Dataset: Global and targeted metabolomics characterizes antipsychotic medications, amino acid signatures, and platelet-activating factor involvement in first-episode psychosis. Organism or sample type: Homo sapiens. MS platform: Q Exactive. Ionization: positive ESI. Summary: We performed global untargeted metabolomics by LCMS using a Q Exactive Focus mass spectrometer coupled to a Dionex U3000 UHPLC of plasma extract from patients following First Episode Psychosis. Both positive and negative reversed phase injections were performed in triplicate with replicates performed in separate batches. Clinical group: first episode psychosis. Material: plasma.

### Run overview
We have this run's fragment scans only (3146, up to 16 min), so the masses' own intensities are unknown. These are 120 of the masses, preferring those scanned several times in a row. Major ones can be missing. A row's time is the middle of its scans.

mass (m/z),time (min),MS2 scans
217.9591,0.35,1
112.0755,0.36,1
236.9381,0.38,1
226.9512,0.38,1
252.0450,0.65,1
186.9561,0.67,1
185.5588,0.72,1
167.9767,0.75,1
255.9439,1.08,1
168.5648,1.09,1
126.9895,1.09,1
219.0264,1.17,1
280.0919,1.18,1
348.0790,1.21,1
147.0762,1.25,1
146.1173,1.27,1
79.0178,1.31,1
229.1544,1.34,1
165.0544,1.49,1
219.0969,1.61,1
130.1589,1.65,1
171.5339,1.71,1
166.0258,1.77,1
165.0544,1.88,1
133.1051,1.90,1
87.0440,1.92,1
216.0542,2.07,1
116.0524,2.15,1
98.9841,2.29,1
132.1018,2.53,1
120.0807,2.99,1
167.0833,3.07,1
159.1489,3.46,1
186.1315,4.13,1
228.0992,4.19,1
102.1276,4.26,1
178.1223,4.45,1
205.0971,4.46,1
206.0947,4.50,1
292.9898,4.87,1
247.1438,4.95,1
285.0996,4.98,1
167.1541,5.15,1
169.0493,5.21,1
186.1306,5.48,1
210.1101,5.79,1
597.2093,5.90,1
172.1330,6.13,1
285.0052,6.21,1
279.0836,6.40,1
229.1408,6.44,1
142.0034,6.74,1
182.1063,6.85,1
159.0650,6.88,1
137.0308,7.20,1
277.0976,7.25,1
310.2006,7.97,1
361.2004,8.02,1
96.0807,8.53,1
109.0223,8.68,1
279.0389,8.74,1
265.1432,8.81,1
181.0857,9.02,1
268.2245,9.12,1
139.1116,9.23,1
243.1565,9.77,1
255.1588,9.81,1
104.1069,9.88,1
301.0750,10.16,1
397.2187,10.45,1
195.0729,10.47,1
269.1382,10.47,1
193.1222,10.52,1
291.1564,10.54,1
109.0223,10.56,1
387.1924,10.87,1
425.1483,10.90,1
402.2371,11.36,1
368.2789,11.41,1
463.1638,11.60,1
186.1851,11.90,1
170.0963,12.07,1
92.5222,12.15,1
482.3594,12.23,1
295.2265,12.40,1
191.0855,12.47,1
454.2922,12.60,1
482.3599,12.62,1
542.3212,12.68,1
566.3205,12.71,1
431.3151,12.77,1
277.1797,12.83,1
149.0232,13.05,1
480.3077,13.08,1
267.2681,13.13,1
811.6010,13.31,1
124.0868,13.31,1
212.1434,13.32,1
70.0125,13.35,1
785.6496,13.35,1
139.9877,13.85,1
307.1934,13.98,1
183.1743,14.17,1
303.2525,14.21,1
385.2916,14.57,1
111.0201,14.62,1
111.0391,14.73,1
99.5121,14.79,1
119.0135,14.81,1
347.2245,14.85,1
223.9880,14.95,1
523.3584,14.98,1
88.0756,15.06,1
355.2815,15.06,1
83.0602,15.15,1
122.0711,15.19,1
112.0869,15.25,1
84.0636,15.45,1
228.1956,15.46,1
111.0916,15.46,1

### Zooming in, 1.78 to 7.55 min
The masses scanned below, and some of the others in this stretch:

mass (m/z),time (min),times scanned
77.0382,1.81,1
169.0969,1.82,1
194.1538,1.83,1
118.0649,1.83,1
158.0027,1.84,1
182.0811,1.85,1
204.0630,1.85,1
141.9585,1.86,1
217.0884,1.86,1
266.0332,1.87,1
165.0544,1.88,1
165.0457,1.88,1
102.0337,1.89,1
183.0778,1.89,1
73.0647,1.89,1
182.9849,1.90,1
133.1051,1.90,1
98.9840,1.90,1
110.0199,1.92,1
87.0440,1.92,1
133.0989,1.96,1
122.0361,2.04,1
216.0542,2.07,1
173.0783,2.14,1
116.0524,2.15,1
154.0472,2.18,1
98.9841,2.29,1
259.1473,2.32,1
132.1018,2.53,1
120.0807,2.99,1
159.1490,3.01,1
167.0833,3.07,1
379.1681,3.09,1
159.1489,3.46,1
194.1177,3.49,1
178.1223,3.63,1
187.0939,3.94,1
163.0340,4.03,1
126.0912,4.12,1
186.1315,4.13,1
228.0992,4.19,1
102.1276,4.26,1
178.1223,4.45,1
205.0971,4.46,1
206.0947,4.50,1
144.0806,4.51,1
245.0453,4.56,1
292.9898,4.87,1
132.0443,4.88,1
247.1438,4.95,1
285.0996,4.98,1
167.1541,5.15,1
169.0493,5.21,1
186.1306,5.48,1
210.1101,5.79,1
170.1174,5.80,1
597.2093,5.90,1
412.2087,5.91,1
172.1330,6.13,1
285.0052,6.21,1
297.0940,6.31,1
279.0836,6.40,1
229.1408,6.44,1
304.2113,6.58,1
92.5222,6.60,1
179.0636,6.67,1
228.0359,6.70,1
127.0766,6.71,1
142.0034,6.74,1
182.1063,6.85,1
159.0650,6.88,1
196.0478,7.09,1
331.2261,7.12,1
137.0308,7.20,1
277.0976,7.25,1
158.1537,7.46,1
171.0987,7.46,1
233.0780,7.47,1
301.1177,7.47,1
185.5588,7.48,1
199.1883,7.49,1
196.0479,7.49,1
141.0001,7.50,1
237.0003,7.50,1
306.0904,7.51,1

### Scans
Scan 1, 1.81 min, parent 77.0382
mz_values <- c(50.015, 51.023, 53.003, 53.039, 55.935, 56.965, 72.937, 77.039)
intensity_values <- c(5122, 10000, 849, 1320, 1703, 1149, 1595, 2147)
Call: Best ion formula, uncertain: C6H5+. May be an in-source fragment. (p = 0.67).
Annotated peaks: 50.015 C4H2+•; 51.023 C4H3+; 77.039 C6H5+ (precursor)

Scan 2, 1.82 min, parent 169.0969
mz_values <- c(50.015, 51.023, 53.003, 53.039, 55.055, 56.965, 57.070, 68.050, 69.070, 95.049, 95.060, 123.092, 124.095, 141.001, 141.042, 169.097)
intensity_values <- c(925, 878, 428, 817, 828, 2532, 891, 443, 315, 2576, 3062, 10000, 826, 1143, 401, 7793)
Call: C8H13N2O2+; most likely C8H12N2O2 as [M+H]+. No structure assigned. (p = 0.81).
Annotated peaks: 51.023 C4H3+; 53.003 C3HO+; 53.039 C4H5+; 55.055 C4H7+; 57.070 C4H9+; 68.050 C4H6N+; 95.049 C6H7O+; 95.060 C5H7N2+; 123.092 C7H11N2+; 169.097 C8H13N2O2+ (precursor)

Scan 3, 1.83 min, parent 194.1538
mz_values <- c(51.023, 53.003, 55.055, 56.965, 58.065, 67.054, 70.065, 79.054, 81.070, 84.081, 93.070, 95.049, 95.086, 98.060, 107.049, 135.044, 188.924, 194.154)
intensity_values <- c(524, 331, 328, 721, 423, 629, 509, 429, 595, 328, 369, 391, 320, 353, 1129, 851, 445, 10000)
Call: Best ion formula, uncertain: C12H20NO+. (p = 0.75).
Annotated peaks: 51.023 C4H3+; 53.003 C3HO+; 55.055 C4H7+; 58.065 C3H8N+; 67.054 C5H7+; 70.065 C4H8N+; 79.054 C6H7+; 81.070 C6H9+; 84.081 C5H10N+; 93.070 C7H9+; 95.049 C6H7O+; 95.086 C7H11+; 98.060 C5H8NO+; 107.049 C7H7O+; 194.154 C12H20NO+ (precursor)

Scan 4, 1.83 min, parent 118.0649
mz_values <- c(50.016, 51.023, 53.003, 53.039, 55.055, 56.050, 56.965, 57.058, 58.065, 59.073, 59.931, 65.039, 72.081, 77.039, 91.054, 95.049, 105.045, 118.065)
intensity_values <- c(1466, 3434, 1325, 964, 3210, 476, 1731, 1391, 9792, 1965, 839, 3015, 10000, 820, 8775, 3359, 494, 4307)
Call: The ion is C8H8N+.

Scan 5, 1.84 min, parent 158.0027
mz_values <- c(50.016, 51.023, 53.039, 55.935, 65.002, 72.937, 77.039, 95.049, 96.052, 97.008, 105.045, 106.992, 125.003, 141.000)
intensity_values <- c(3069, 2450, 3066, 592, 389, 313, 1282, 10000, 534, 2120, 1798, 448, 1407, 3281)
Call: Small ions: 51.023 C4H3+.

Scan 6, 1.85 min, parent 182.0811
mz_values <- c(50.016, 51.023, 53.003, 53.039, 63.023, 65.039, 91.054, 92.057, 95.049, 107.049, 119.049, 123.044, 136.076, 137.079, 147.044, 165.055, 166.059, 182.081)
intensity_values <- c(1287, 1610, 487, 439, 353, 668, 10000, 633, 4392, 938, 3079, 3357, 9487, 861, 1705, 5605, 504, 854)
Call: Tyrosine, C9H11NO3, [M+H]+, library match (level 2). SMILES NC(Cc1ccc(O)cc1)C(=O)O.
Annotated peaks: 53.039 C4H5+; 65.039 C5H5+; 91.054 C7H7+ benzyl/tropylium; 95.049 C6H7O+ (piece *c1ccc(O)cc1); 107.049 C7H7O+ hydroxybenzyl; 119.049 C8H7O+; 123.044 C7H7O2+; 136.076 C8H10NO+ tyrosine immonium; 147.044 C9H7O2+; 165.055 C9H9O3+; 182.081 C9H12NO3+ (precursor)

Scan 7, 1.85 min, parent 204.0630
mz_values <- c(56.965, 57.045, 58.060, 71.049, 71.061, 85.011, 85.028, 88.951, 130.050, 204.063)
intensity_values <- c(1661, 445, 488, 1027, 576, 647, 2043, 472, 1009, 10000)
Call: Appears at about the same time as scan 6, and together they fit one molecule, C9H11NO3, as [M+H]+ there and [M+Na]+ here. So this ion is probably C9H11NNaO3+.

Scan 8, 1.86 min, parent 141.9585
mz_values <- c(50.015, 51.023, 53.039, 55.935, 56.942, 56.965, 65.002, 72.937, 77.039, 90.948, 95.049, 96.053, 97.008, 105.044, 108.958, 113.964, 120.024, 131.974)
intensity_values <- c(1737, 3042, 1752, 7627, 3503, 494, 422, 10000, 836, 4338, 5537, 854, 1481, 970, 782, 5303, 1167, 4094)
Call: Likely iron adduct ion: FeC3H4NO2+. (p = 0.97)

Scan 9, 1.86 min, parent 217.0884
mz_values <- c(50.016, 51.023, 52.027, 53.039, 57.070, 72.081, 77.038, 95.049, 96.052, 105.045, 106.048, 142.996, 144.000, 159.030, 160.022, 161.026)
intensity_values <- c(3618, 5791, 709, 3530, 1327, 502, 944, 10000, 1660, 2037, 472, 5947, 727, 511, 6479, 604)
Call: Small ions: 95.049 C6H7O+, 57.070 C4H9+, 53.039 C4H5+, 51.023 C4H3+.

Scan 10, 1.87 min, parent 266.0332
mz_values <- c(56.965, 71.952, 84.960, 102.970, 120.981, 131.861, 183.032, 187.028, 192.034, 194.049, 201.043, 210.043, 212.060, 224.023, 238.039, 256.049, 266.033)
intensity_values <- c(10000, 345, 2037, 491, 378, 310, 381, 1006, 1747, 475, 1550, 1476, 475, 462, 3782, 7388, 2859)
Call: Likely calcium adduct ion: CaC10H12NO5+. (p = 0.93)

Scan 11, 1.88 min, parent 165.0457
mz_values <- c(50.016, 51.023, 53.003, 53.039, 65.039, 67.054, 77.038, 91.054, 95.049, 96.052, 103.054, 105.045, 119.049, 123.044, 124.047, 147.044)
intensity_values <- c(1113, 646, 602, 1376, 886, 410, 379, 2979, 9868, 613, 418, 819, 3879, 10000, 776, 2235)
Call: Small ions: 91.054 C7H7+, 65.039 C5H5+, 53.039 C4H5+, 51.023 C4H3+.

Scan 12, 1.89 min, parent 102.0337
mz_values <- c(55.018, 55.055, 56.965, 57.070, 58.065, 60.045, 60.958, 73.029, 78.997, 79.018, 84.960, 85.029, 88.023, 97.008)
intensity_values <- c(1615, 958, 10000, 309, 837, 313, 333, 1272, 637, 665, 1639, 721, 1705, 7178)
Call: Not annotated.

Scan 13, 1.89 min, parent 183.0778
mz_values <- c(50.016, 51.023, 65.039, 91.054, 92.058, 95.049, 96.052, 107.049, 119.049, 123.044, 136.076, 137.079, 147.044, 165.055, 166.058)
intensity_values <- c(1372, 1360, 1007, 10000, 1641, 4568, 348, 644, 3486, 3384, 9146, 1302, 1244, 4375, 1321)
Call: Small ions: 136.076 C8H10NO+, 123.044 C7H7O2+, 107.049 C7H7O+, 95.049 C6H7O+, 91.054 C7H7+, 65.039 C5H5+, 51.023 C4H3+.

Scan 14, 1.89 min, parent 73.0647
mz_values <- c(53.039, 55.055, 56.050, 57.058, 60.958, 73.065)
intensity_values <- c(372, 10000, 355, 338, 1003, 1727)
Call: C4H9O+; most likely C4H8O as [M+H]+. No structure assigned. (p = 0.95).
Chance of each structure for C4H8O [M+H]+: Tetrahydrofuran, C1CCOC1 (34%); Butanone, CCC(C)=O (8%); 2-methylpropanal, CC(C)C=O (6%); Cyclobutanol, OC1CCC1 (3%); not listed (49%)
Annotated peaks: 55.055 C4H7+; 73.065 C4H9O+ (precursor)

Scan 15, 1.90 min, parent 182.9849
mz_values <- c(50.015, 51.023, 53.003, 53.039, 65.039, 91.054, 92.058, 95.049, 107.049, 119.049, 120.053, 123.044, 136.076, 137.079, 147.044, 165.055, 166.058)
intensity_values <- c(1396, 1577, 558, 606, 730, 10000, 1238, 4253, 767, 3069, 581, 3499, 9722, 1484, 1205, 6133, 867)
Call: Small ions: 51.023 C4H3+.

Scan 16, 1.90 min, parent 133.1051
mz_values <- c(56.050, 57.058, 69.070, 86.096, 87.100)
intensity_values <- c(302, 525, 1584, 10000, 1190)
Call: [M+H]+ of C6H13NO2; probably Isoleucine, CCC(C)C(N)C(=O)O or a near isomer. (p = 0.78) Likely class: Carboxylic acids and derivatives. The selected precursor is its M+1 isotope peak.

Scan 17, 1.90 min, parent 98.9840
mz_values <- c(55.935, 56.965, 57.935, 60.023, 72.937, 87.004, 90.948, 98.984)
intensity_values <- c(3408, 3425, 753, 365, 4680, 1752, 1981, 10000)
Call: Reads as inorganic or metal-containing ion. (p = 0.80)

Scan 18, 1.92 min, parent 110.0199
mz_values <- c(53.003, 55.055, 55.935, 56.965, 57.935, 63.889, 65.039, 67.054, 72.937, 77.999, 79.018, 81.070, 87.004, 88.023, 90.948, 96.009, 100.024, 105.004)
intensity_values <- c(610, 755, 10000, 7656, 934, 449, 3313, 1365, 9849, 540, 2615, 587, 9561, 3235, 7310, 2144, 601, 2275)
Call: Reads as inorganic or metal-containing ion. (p = 0.80)

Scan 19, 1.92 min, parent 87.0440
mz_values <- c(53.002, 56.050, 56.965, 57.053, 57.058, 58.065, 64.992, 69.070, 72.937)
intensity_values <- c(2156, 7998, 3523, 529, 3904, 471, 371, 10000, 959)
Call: Best ion formula, uncertain: C4H7O2+. This spectrum alone may not be enough to confirm it. Much of the strong signal is not assigned to this ion.

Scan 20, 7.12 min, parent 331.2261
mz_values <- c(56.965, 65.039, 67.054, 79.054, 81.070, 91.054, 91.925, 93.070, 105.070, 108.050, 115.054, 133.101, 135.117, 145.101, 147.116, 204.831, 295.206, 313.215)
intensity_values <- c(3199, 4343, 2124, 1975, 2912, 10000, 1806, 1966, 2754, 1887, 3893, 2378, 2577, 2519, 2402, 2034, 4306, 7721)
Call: The ion is C21H31O3+. (p = 1.00).
Annotated peaks: 65.039 C5H5+; 67.054 C5H7+; 79.054 C6H7+; 81.070 C6H9+; 91.054 C7H7+; 93.070 C7H9+; 105.070 C8H9+; 115.054 C9H7+; 133.101 C10H13+; 135.117 C10H15+; 145.101 C11H13+; 147.116 C11H15+; 295.206 C21H27O+; 313.215 C21H29O2+

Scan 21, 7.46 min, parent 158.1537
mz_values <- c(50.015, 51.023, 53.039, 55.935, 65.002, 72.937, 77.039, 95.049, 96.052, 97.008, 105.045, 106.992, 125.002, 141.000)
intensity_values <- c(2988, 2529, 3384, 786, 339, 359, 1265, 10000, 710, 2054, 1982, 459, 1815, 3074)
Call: Best ion formula, uncertain: C9H20NO+. This spectrum alone may not be enough to confirm it. Much of the strong signal is not assigned to this ion.

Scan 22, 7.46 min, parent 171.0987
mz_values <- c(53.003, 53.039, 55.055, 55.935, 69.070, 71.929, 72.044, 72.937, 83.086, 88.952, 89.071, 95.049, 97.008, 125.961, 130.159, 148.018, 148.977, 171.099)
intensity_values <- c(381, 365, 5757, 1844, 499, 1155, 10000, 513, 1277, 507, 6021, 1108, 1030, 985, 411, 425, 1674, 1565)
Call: Small ions: 95.049 C6H7O+.

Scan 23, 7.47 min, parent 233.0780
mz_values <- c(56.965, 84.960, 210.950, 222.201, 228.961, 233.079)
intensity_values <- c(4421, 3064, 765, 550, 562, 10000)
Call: Reads as inorganic or metal-containing ion. This scan alone may not settle the call. (p = 0.78)

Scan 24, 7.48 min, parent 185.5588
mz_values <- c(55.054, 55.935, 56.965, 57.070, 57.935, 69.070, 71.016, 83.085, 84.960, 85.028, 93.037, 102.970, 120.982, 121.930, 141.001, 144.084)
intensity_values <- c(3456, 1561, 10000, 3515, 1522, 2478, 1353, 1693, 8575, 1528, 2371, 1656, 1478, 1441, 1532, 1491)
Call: No confident match or formula.

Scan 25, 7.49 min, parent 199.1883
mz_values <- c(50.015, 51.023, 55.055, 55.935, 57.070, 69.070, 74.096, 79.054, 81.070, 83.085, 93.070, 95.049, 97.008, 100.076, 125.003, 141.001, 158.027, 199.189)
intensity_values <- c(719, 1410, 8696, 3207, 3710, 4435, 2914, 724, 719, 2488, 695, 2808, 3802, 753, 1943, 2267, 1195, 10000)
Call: C12H24NO+; most likely C12H23NO as [M+H]+. No structure assigned. The selected precursor is its M+1 isotope peak. (p = 0.92)

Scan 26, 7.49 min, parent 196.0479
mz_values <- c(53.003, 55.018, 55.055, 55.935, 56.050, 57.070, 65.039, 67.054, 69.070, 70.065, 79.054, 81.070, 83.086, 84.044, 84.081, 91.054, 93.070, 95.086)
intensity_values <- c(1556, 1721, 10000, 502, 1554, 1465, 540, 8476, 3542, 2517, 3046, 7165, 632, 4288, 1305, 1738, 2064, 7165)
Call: Small ions: 91.054 C7H7+, 84.044 C4H6NO+, 65.039 C5H5+, 56.050 C3H6N+, 55.018 C3H3O+.

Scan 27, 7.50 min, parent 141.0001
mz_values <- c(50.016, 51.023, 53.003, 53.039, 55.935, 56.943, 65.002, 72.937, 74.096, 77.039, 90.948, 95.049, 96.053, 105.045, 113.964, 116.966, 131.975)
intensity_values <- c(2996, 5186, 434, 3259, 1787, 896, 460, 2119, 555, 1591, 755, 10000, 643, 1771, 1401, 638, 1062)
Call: The ion is C6H5O2S+. May be an in-source fragment. Much of the strong signal is not assigned to this ion.

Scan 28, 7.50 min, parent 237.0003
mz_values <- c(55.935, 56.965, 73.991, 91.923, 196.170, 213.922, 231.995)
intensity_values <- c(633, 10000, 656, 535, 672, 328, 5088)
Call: Likely calcium adduct ion: CaC8H9N2O2S+. (p = 0.56)

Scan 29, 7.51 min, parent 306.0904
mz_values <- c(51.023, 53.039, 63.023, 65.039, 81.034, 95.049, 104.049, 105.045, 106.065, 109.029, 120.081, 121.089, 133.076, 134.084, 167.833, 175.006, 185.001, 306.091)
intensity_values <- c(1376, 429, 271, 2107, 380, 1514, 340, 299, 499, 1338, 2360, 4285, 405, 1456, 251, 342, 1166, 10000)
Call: [M+H]+ of C14H15N3O3S, probably 4-[[4-(dimethylamino)phenyl]diazenyl]benzenesulfonic acid, CN(C)c1ccc(N=Nc2ccc(S(=O)(=O)O)cc2)cc1. (p = 0.74). Likely class: Organonitrogen compounds.
Chance of each structure for C14H15N3O3S [M+H]+: 4-[[4-(dimethylamino)phenyl]diazenyl]benzenesulfonic acid, CN(C)c1ccc(N=Nc2ccc(S(=O)(=O)O)cc2)cc1 (74%); not listed (26%)
Annotated peaks: 51.023 C4H3+; 53.039 C4H5+; 63.023 C5H3+; 65.039 C5H5+; 81.034 C5H5O+; 95.049 C6H7O+; 104.049 C7H6N+; 105.045 C6H5N2+; 106.065 C7H8N+; 109.029 C6H5O2+; 120.081 C8H10N+ (piece *c1ccc(N(C)C)cc1); 121.089 C8H11N+•; 133.076 C8H9N2+; 134.084 C8H10N2+•; 185.001 C6H5N2O3S+ (piece *N=Nc1ccc(S(=O)(=O)O)cc1); 306.091 C14H16N3O3S+ (precursor)

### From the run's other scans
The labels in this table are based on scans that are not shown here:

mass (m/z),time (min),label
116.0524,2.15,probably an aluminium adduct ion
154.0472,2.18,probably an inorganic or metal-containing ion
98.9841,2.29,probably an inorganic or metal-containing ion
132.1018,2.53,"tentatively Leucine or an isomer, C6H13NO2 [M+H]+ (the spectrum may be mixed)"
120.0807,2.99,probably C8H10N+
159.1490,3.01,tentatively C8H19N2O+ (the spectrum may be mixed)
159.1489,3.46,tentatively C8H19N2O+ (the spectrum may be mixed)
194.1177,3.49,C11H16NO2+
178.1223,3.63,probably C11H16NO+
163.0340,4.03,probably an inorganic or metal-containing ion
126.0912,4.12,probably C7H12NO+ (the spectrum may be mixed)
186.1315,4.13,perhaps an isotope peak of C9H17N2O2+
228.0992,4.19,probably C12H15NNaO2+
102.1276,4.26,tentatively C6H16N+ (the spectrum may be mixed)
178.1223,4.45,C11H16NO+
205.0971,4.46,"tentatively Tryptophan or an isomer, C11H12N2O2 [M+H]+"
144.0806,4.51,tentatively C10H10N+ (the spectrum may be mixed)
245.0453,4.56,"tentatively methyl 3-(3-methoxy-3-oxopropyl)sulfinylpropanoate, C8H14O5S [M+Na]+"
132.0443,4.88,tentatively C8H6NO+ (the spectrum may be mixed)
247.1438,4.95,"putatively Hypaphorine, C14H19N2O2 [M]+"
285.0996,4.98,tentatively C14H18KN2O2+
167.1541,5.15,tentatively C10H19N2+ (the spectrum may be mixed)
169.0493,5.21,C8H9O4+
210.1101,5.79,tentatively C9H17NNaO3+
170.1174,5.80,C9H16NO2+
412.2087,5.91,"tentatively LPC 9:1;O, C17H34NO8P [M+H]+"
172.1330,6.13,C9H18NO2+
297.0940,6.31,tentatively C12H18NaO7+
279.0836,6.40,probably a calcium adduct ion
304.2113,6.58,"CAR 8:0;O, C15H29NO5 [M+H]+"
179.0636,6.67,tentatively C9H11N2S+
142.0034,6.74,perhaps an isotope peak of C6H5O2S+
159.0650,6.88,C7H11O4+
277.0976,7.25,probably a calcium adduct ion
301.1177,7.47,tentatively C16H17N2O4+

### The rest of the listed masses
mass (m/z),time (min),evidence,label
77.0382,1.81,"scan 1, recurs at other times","tentatively C6H5+ (perhaps background, or a peak's tail)"
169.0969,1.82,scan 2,probably C8H12N2O2 [M+H]+
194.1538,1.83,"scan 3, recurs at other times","tentatively C12H20NO+ (perhaps background, or a peak's tail)"
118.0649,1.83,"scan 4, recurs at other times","probably C8H8N+ (perhaps background, or a peak's tail)"
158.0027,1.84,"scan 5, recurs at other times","unknown (perhaps background, or a peak's tail)"
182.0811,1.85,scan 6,"putatively Tyrosine, C9H11NO3 [M+H]+"
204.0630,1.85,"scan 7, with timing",probably [M+Na]+ of the molecule that gives 182.0811 (putatively Tyrosine)
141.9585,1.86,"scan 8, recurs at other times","probably an iron adduct ion (perhaps background, or a peak's tail)"
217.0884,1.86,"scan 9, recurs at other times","unknown (perhaps background, or a peak's tail)"
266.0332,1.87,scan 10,probably a calcium adduct ion
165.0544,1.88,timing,probably [M+H-NH3]+ of the molecule that gives 182.0811 (putatively Tyrosine)
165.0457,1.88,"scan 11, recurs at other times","unknown (perhaps background, or a peak's tail)"
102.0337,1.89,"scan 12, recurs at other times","unknown (perhaps background, or a peak's tail)"
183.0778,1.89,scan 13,unknown
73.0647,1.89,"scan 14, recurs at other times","probably C4H8O [M+H]+ (perhaps background, or a peak's tail)"
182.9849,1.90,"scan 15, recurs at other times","unknown (perhaps background, or a peak's tail)"
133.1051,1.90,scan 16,perhaps an isotope peak of C6H14NO2+
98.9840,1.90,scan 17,probably an inorganic or metal-containing ion
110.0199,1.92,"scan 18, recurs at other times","probably an inorganic or metal-containing ion (perhaps background, or a peak's tail)"
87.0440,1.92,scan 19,tentatively C4H7O2+ (the spectrum may be mixed)
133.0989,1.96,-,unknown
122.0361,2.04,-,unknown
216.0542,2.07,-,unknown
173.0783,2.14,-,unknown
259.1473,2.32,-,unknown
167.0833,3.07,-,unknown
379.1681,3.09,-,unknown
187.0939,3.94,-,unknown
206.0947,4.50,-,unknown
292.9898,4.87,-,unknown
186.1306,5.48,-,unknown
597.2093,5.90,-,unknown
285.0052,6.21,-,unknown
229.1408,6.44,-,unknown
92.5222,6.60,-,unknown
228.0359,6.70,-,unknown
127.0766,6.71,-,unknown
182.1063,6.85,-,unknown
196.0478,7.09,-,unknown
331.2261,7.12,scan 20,C21H31O3+
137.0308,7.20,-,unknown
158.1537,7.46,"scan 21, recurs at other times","tentatively C9H20NO+ (the spectrum may be mixed) (perhaps background, or a peak's tail)"
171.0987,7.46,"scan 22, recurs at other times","unknown (perhaps background, or a peak's tail)"
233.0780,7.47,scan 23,probably an inorganic or metal-containing ion
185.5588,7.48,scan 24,unknown
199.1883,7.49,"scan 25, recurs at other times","perhaps an isotope peak of C12H24NO+ (perhaps background, or a peak's tail)"
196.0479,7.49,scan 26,unknown
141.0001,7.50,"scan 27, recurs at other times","probably C6H5O2S+ (the spectrum may be mixed) (perhaps background, or a peak's tail)"
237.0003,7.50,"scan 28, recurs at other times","probably a calcium adduct ion (perhaps background, or a peak's tail)"
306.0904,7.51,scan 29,"likely 4-[[4-(dimethylamino)phenyl]diazenyl]benzenesulfonic acid, C14H15N3O3S [M+H]+"

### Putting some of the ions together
- At 1.85 min, 3 masses probably come from one molecule, putatively Tyrosine (C9H11NO3): 182.0811 [M+H]+, 204.0630 [M+Na]+ and 165.0544 [M+H-NH3]+.